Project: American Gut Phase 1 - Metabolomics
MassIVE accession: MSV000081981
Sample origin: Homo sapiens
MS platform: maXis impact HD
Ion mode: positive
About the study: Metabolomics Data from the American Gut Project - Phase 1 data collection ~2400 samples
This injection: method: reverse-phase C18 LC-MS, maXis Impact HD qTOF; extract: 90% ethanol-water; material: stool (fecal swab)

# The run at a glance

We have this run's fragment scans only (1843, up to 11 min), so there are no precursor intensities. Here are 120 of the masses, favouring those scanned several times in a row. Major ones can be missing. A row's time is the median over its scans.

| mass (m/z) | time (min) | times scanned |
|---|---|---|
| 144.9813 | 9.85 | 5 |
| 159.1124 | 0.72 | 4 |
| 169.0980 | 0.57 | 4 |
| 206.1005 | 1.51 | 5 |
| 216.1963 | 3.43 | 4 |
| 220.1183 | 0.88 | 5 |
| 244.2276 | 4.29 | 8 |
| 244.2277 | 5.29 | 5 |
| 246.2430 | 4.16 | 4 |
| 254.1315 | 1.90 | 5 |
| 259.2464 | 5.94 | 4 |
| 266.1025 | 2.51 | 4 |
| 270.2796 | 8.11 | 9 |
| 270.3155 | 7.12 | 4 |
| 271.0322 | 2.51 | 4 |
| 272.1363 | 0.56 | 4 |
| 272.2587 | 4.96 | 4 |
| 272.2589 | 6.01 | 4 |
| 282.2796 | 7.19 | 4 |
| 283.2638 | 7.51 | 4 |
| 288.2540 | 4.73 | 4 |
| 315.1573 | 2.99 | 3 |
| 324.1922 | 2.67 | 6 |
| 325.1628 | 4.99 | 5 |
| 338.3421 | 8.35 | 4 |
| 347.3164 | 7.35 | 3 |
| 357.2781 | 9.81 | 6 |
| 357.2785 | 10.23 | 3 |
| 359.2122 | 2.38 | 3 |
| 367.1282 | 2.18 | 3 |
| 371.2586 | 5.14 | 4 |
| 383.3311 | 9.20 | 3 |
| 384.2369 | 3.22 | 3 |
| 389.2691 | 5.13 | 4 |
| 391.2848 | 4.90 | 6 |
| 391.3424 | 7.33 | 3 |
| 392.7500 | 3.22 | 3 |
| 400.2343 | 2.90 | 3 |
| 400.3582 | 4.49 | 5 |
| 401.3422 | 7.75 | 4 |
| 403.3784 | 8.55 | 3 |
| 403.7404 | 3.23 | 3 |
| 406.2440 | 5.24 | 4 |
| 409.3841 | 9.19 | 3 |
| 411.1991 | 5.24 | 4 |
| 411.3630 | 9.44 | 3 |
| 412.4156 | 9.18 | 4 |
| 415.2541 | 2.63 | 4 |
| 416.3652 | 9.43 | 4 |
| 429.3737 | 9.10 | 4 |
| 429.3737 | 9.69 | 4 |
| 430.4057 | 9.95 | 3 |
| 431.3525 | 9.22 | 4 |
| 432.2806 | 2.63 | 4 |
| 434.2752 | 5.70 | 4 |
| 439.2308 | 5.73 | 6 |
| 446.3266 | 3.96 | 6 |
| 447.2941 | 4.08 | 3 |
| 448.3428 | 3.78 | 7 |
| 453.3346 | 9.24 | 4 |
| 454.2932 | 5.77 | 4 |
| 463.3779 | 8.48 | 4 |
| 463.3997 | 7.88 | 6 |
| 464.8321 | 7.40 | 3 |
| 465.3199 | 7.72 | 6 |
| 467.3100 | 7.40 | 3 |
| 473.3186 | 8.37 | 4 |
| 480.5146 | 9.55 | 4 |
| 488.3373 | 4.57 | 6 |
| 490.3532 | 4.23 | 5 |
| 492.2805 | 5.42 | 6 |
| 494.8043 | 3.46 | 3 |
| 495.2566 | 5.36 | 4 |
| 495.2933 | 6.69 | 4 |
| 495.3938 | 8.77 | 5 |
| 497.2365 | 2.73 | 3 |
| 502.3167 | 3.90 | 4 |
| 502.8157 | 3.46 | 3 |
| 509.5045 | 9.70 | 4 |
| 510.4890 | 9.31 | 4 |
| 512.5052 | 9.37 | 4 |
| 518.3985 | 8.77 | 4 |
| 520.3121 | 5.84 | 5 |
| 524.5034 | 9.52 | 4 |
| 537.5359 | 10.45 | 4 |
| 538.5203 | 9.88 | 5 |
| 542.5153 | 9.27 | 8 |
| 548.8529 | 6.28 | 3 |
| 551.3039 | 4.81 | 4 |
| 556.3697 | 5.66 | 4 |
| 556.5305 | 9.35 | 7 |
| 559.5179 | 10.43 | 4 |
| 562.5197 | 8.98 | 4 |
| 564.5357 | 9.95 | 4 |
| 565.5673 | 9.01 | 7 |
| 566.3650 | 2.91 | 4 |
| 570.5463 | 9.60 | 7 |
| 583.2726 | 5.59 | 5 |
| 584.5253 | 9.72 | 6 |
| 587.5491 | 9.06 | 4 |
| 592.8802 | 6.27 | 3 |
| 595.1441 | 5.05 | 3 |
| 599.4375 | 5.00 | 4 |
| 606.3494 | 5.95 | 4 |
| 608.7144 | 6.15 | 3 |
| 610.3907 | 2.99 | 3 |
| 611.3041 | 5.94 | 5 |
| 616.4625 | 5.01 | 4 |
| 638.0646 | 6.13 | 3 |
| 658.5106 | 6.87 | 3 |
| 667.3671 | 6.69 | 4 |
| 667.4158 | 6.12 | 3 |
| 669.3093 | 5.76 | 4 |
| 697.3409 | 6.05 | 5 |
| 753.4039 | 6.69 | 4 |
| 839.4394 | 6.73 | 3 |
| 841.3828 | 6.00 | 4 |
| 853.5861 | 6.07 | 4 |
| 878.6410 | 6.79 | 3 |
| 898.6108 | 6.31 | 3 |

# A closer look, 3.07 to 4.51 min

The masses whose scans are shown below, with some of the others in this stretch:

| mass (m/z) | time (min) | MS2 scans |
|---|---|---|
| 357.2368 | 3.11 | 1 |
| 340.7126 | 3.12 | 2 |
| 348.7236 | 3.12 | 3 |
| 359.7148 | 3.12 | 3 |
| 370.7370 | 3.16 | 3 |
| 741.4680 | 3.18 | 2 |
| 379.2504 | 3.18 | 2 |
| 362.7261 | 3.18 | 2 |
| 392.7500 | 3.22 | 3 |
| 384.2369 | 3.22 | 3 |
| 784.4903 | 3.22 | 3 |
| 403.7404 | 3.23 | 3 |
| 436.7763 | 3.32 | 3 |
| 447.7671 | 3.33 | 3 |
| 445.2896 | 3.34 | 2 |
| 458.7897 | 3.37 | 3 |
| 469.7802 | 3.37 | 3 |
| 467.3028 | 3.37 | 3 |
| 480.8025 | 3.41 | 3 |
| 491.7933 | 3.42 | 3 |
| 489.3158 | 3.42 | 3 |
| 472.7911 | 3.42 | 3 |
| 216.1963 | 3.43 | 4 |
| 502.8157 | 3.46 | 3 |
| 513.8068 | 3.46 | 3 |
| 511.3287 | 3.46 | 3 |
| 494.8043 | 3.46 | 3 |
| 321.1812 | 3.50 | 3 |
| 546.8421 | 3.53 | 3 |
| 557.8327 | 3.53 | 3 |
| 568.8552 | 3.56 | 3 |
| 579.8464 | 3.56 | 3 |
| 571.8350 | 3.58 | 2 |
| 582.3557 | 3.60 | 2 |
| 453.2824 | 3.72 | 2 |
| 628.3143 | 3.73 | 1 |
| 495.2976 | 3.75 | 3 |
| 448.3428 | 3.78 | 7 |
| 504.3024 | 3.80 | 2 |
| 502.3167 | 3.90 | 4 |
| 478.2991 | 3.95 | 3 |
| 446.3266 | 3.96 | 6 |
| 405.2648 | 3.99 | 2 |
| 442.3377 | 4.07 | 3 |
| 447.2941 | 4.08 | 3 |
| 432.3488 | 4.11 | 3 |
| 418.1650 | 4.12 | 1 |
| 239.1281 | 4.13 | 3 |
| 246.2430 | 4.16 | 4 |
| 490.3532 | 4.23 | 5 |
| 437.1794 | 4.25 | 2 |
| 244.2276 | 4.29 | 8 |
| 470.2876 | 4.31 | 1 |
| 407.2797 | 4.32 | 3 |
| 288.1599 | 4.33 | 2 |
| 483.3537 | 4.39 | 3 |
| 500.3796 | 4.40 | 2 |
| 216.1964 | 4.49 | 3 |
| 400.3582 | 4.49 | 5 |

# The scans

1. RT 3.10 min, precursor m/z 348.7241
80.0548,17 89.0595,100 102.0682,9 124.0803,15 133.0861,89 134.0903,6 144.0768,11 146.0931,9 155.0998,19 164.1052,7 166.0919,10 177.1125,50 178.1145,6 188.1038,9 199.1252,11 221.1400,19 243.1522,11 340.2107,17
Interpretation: By mass alone: 133.0861 C6H13O3+, 89.0595 C4H9O2+.

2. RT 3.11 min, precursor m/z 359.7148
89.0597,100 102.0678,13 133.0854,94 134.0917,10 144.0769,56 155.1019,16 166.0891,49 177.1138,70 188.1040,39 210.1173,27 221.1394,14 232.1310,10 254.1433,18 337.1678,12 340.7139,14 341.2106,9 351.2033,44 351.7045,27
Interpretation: By mass alone: 89.0597 C4H9O2+.

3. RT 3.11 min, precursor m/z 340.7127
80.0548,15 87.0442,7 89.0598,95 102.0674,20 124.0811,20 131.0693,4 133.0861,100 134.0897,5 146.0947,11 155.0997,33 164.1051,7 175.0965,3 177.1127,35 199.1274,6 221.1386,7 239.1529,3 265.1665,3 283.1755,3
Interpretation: By mass alone: 133.0861 C6H13O3+, 89.0598 C4H9O2+, 87.0442 C4H7O2+.

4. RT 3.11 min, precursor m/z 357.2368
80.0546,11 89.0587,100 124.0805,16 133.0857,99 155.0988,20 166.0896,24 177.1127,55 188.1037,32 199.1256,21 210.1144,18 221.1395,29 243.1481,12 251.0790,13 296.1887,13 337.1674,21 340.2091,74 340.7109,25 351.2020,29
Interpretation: Mass differences fit NH3 to 340.2091. By mass alone: 89.0587 C4H9O2+.

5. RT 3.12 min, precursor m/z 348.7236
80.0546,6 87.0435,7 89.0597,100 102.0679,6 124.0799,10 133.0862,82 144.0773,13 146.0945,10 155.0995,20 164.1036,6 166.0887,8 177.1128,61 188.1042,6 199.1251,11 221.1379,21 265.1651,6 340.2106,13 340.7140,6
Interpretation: By mass alone: 133.0862 C6H13O3+, 89.0597 C4H9O2+, 87.0435 C4H7O2+.

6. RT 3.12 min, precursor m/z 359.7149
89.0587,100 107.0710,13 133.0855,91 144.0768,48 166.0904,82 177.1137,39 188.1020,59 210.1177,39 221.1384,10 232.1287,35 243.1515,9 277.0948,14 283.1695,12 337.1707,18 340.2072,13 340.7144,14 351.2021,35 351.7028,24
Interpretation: By mass alone: 107.0710 C4H11O3+, 89.0587 C4H9O2+.

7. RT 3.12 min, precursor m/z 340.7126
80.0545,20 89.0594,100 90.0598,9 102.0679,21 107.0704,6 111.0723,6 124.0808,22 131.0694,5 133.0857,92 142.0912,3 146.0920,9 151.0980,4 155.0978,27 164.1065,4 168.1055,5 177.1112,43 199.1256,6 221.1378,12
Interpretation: By mass alone: 107.0704 C4H11O3+, 89.0594 C4H9O2+.

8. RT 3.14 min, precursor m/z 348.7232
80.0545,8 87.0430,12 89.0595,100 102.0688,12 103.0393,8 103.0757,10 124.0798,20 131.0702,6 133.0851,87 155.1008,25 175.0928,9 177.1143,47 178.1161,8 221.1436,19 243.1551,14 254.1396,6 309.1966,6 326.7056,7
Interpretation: By mass alone: 103.0757 C5H11O2+, 103.0393 C4H7O3+, 89.0595 C4H9O2+.

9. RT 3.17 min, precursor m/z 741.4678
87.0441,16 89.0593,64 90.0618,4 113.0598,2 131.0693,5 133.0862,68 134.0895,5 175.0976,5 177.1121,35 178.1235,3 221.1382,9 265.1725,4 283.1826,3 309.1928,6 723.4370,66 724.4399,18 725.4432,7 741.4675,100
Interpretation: By mass alone: 133.0862 C6H13O3+, 89.0593 C4H9O2+, 87.0441 C4H7O2+.

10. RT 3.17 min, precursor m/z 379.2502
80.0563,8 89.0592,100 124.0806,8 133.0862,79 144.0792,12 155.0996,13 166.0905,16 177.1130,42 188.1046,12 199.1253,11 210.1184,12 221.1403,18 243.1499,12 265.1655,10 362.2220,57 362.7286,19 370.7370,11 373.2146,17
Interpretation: Best ion formula, uncertain: C22H35O5+. This scan alone may not settle the call. Confidence 0.70.

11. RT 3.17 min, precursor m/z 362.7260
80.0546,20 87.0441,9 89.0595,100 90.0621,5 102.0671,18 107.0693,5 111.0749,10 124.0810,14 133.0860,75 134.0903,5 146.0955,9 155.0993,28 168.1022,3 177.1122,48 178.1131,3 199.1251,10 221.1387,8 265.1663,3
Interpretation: By mass alone: 89.0595 C4H9O2+, 87.0441 C4H7O2+.

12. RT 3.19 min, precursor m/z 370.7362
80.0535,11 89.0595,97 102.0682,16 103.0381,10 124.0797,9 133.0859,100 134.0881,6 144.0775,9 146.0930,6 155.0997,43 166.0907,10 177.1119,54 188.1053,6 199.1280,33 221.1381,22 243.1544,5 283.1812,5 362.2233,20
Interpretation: By mass alone: 103.0381 C4H7O3+, 89.0595 C4H9O2+.

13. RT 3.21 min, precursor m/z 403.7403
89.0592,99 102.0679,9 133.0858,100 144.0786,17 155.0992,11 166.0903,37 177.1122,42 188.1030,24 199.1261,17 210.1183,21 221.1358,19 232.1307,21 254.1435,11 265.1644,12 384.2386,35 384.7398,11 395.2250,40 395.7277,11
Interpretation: By mass alone: 89.0592 C4H9O2+.

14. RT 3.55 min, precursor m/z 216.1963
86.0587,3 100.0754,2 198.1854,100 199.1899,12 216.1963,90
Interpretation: Best ion formula, uncertain: C12H26NO2+. This scan alone may not settle the call. Confidence 0.86.
Fragment ions: 216.1963 = C12H26NO2+ precursor | 198.1854 = C12H24NO+ loss of H2O

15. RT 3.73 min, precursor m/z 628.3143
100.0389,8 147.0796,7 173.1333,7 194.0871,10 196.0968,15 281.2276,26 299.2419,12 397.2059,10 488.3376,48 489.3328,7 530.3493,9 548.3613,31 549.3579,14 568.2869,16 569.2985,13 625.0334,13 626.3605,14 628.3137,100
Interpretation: By mass alone: 173.1333 C13H17+, 100.0389 C4H6NO2+.

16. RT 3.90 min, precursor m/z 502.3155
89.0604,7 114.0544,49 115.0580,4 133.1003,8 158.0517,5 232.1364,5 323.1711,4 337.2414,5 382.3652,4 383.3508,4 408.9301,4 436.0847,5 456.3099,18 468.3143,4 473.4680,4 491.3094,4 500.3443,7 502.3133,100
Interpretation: Best ion formula, uncertain: C29H44NO6+. This scan alone may not settle the call. Confidence 0.81.
Fragment ions: 502.3133 = C29H44NO6+ precursor | 456.3099 = C28H42NO4+ loss of CH2O2 | 337.2414 = C23H31NO+• | 133.1003 = C10H13+ | 114.0544 = C5H8NO2+

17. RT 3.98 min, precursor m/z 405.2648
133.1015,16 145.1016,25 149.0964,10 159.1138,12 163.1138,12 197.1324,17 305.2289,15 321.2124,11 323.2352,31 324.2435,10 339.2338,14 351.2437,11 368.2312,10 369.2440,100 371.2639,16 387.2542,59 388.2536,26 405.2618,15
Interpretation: Composition C24H37O5+; not identified further. Confidence 0.92. Likely class: Steroids and steroid derivatives.
Fragment ions: 405.2618 = C24H37O5+ precursor | 387.2542 = C24H35O4+ loss of H2O | 369.2440 = C24H33O3+ loss of 2 H2O | 339.2338 = C23H31O2+ | 324.2435 = C23H32O+• | 323.2352 = C23H31O+ | 197.1324 = C15H17+ | 149.0964 = C10H13O+ | 145.1016 = C11H13+ | 133.1015 = C10H13+
Possible structures for C24H36O5 [M+H]+ (probability): 2beta,3beta-Dihydroxy-6-oxo-5alpha-chol-7-en-24-oic acid, CC(CCC(=O)O)C1CCC2C3=CC(=O)C4CC(O)C(O)CC4(C)C3CCC21C (15%) | 3alpha-Hydroxy-1,7-dioxo-5beta-cholan-24-oic Acid, CC(CCC(=O)O)C1CCC2C3C(=O)CC4CC(O)CC(=O)C4(C)C3CCC12C (5%) | something else (80%)

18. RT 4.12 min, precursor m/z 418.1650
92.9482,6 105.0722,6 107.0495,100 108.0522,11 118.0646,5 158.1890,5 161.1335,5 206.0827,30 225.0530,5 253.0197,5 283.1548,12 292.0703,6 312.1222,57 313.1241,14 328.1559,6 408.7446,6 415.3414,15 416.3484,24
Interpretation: By mass alone: 118.0646 C8H8N+, 107.0495 C7H7O+.

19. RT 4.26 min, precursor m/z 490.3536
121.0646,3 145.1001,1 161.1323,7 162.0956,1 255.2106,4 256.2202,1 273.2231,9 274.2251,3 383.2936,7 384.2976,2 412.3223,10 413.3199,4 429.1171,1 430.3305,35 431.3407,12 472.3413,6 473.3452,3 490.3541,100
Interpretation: Ion C29H48NO5+, likely [M+H]+ of C29H47NO5; structure open. Confidence 0.93. Likely class: Steroids and steroid derivatives.
Fragment ions: 490.3541 = C29H48NO5+ precursor | 472.3413 = C29H46NO4+ loss of H2O | 431.3407 = C27H45NO3+• | 430.3305 = C27H44NO3+ loss of C2H4O2 | 412.3223 = C27H42NO2+ loss of C2H6O3 | 383.2936 = C26H39O2+ loss of C3H9NO3 | 255.2106 = C19H27+ | 161.1323 = C12H17+ | 121.0646 = C8H9O+
Possible structures for C29H47NO5 [M+H]+ (probability): CC(=O)OC1CC(CO)CNC12OC1CC3C4CCC5CC(O)CCC5(C)C4CCC3(C)C1C2C (in silico) (15%) | CC(=O)OC1CCC2(C)C(CCC3C2CCC2(C)C3CC3OC4(NCC(CO)CC4O)C(C)C32)C1 (in silico) (3%) | something else (82%)

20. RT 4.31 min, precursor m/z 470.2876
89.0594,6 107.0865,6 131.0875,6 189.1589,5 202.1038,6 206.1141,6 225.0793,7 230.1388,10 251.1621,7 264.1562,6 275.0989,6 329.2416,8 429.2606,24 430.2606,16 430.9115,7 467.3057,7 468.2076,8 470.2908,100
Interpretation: Composition C26H41NNaO5+; not identified further. This ion alone may not settle the call.

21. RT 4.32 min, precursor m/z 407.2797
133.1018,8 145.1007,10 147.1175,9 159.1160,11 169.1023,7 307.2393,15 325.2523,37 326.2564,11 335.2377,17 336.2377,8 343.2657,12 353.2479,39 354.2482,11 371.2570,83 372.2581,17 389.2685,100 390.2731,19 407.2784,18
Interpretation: C24H38O5, [M+H]+: 3-alpha-7-beta-12-keto or an isomer (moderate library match). CC(CCC(=O)O)C1CCC2C3C(O)CC4CC(O)CCC4(C)C3CC(=O)C12C.
Fragment ions: 407.2784 = C24H39O5+ precursor | 389.2685 = C24H37O4+ loss of H2O | 371.2570 = C24H35O3+ loss of 2 H2O | 353.2479 = C24H33O2+ loss of 3 H2O | 335.2377 = C24H31O+ | 325.2523 = C23H33O+ | 159.1160 = C12H15+ | 147.1175 = C11H15+ | 145.1007 = C11H13+ | 133.1018 = C10H13+

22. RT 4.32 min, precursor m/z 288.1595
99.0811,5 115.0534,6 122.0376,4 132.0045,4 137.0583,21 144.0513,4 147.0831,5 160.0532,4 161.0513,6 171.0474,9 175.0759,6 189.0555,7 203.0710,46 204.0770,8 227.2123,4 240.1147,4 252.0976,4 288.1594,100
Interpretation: Composition C17H22NO3+; not identified further. Confidence 0.98.
Fragment ions: 288.1594 = C17H22NO3+ precursor | 203.0710 = C12H11O3+ loss of C5H11N | 189.0555 = C11H9O3+ loss of C6H13N | 175.0759 = C11H11O2+ loss of C6H11NO | 115.0534 = C9H7+ loss of C8H15NO3 | 99.0811 = C6H11O+ loss of C11H11NO2

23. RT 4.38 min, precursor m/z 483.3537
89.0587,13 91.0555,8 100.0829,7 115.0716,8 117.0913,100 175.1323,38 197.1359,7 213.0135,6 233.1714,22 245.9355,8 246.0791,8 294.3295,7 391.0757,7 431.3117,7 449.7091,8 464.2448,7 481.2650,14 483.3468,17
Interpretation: [M+H]+ of C24H50O9, probably PPG (8), CC(O)COC(C)COC(C)COC(C)COC(C)COC(C)COC(C)COC(C)CO. Confidence 0.82.
Fragment ions: 483.3468 = C24H51O9+ precursor | 175.1323 = C9H19O3+ | 117.0913 = C6H13O2+ | 89.0587 = C4H9O2+ (*COC(C)CO)
Possible structures for C24H50O9 [M+H]+ (probability): PPG (8), CC(O)COC(C)COC(C)COC(C)COC(C)COC(C)COC(C)COC(C)CO (82%) | CC(O)COC(C)COC(C)COC(C)COCC(C)OCC(C)OCC(C)OCC(C)O (4%) | something else (14%)

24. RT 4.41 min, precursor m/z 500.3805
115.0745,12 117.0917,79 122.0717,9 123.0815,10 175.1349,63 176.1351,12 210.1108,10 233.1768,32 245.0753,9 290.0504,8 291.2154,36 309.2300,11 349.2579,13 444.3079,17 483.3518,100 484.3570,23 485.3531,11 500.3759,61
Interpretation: Comes out with scan 23, and together they fit one molecule, C24H50O9, as [M+H]+ there and [M+NH4]+ here. That would make the ion C24H54NO9+.
Fragment ions: 500.3759 = C24H54NO9+ precursor | 483.3518 = C24H51O9+ loss of NH3 | 233.1768 = C15H23NO+• | 175.1349 = C12H17N+• | 117.0917 = C6H13O2+ | 115.0745 = C6H11O2+

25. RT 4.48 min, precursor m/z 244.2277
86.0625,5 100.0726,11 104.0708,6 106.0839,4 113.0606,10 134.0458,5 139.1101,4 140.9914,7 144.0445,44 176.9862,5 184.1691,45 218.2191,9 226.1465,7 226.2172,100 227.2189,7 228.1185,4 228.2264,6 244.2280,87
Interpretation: Composition C14H30NO2+; not identified further. Confidence 0.93.
Fragment ions: 244.2280 = C14H30NO2+ precursor | 226.2172 = C14H28NO+ loss of H2O | 184.1691 = C11H22NO+ loss of C3H8O | 113.0606 = C6H9O2+ | 104.0708 = C4H10NO2+ loss of C10H20

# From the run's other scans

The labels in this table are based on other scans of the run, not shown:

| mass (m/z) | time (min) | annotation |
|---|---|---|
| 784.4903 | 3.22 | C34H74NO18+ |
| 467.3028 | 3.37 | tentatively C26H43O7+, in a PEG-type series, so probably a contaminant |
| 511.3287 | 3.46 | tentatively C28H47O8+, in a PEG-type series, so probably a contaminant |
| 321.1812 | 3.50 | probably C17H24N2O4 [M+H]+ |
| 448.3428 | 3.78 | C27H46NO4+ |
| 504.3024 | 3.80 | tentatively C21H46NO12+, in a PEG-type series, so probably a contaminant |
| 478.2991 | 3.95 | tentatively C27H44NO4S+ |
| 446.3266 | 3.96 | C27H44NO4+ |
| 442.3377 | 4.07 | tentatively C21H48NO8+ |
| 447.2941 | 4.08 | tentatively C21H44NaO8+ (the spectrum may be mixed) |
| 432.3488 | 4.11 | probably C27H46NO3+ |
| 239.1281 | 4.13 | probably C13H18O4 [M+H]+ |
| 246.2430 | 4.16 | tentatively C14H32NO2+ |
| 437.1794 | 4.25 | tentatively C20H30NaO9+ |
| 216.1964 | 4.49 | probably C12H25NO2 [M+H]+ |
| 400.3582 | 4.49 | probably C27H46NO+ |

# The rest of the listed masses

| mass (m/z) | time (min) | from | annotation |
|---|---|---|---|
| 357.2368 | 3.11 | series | probably an ethoxylated polymer, in a series 44.026 Da apart in neutral mass |
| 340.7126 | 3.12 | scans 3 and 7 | unknown |
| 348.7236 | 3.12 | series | probably an ethoxylated polymer, in a series 44.026 Da apart in neutral mass |
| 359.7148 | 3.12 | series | probably an ethoxylated polymer, in a series 44.026 Da apart in neutral mass |
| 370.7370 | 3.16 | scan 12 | unknown |
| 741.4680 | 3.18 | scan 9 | unknown |
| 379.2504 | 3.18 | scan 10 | tentatively C22H35O5+, in a PEG-type series, so probably a contaminant |
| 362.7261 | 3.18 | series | probably an ethoxylated polymer, in a series 44.026 Da apart in neutral mass |
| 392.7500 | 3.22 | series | probably an ethoxylated polymer, in a series 44.026 Da apart in neutral mass |
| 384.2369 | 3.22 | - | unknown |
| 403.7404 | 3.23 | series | probably an ethoxylated polymer, in a series 44.026 Da apart in neutral mass |
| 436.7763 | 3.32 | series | probably an ethoxylated polymer, in a series 44.026 Da apart in neutral mass |
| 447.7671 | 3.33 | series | probably an ethoxylated polymer, in a series 44.026 Da apart in neutral mass |
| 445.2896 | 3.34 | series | probably an ethoxylated polymer, in a series 44.026 Da apart in neutral mass |
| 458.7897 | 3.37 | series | probably an ethoxylated polymer, in a series 44.026 Da apart in neutral mass |
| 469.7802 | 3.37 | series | probably an ethoxylated polymer, in a series 44.026 Da apart in neutral mass |
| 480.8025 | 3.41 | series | probably an ethoxylated polymer, in a series 44.026 Da apart in neutral mass |
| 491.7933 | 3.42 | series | probably an ethoxylated polymer, in a series 44.026 Da apart in neutral mass |
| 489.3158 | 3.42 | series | probably an ethoxylated polymer, in a series 44.026 Da apart in neutral mass |
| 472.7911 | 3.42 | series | probably an ethoxylated polymer, in a series 44.026 Da apart in neutral mass |
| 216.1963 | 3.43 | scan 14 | tentatively C12H26NO2+ |
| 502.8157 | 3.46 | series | probably an ethoxylated polymer, in a series 44.026 Da apart in neutral mass |
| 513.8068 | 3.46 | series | probably an ethoxylated polymer, in a series 44.026 Da apart in neutral mass |
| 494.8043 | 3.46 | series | probably an ethoxylated polymer, in a series 44.026 Da apart in neutral mass |
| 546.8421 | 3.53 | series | probably an ethoxylated polymer, in a series 44.026 Da apart in neutral mass |
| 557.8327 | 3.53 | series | probably an ethoxylated polymer, in a series 44.026 Da apart in neutral mass |
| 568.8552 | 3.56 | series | probably an ethoxylated polymer, in a series 44.026 Da apart in neutral mass |
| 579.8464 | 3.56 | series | probably an ethoxylated polymer, in a series 44.026 Da apart in neutral mass |
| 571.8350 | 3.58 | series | probably an ethoxylated polymer, in a series 44.026 Da apart in neutral mass |
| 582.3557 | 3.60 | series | probably an ethoxylated polymer, in a series 44.026 Da apart in neutral mass |
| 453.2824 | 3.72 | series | probably an ethoxylated polymer, in a series 44.026 Da apart in neutral mass |
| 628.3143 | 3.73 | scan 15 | unknown |
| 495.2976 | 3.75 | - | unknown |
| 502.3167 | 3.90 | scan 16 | tentatively C29H44NO6+ |
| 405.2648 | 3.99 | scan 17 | C24H37O5+ |
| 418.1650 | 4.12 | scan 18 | unknown |
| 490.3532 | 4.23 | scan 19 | probably C29H47NO5 [M+H]+ |
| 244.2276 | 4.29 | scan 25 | C14H30NO2+ |
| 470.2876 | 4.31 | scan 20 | probably C26H41NNaO5+ |
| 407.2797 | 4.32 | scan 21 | tentatively 3-alpha-7-beta-12-keto or an isomer, C24H38O5 [M+H]+ |
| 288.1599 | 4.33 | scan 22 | C17H22NO3+ |
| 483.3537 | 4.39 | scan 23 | likely PPG (8), C24H50O9 [M+H]+, usually a lab contaminant |
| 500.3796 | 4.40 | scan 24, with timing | probably [M+NH4]+ of the molecule that gives 483.3537 (likely PPG (8)), usually a lab contaminant |

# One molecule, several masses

- At 4.39 min, 2 masses probably come from one molecule, likely PPG (8) (C24H50O9), usually a lab contaminant: 483.3537 [M+H]+ and 500.3796 [M+NH4]+.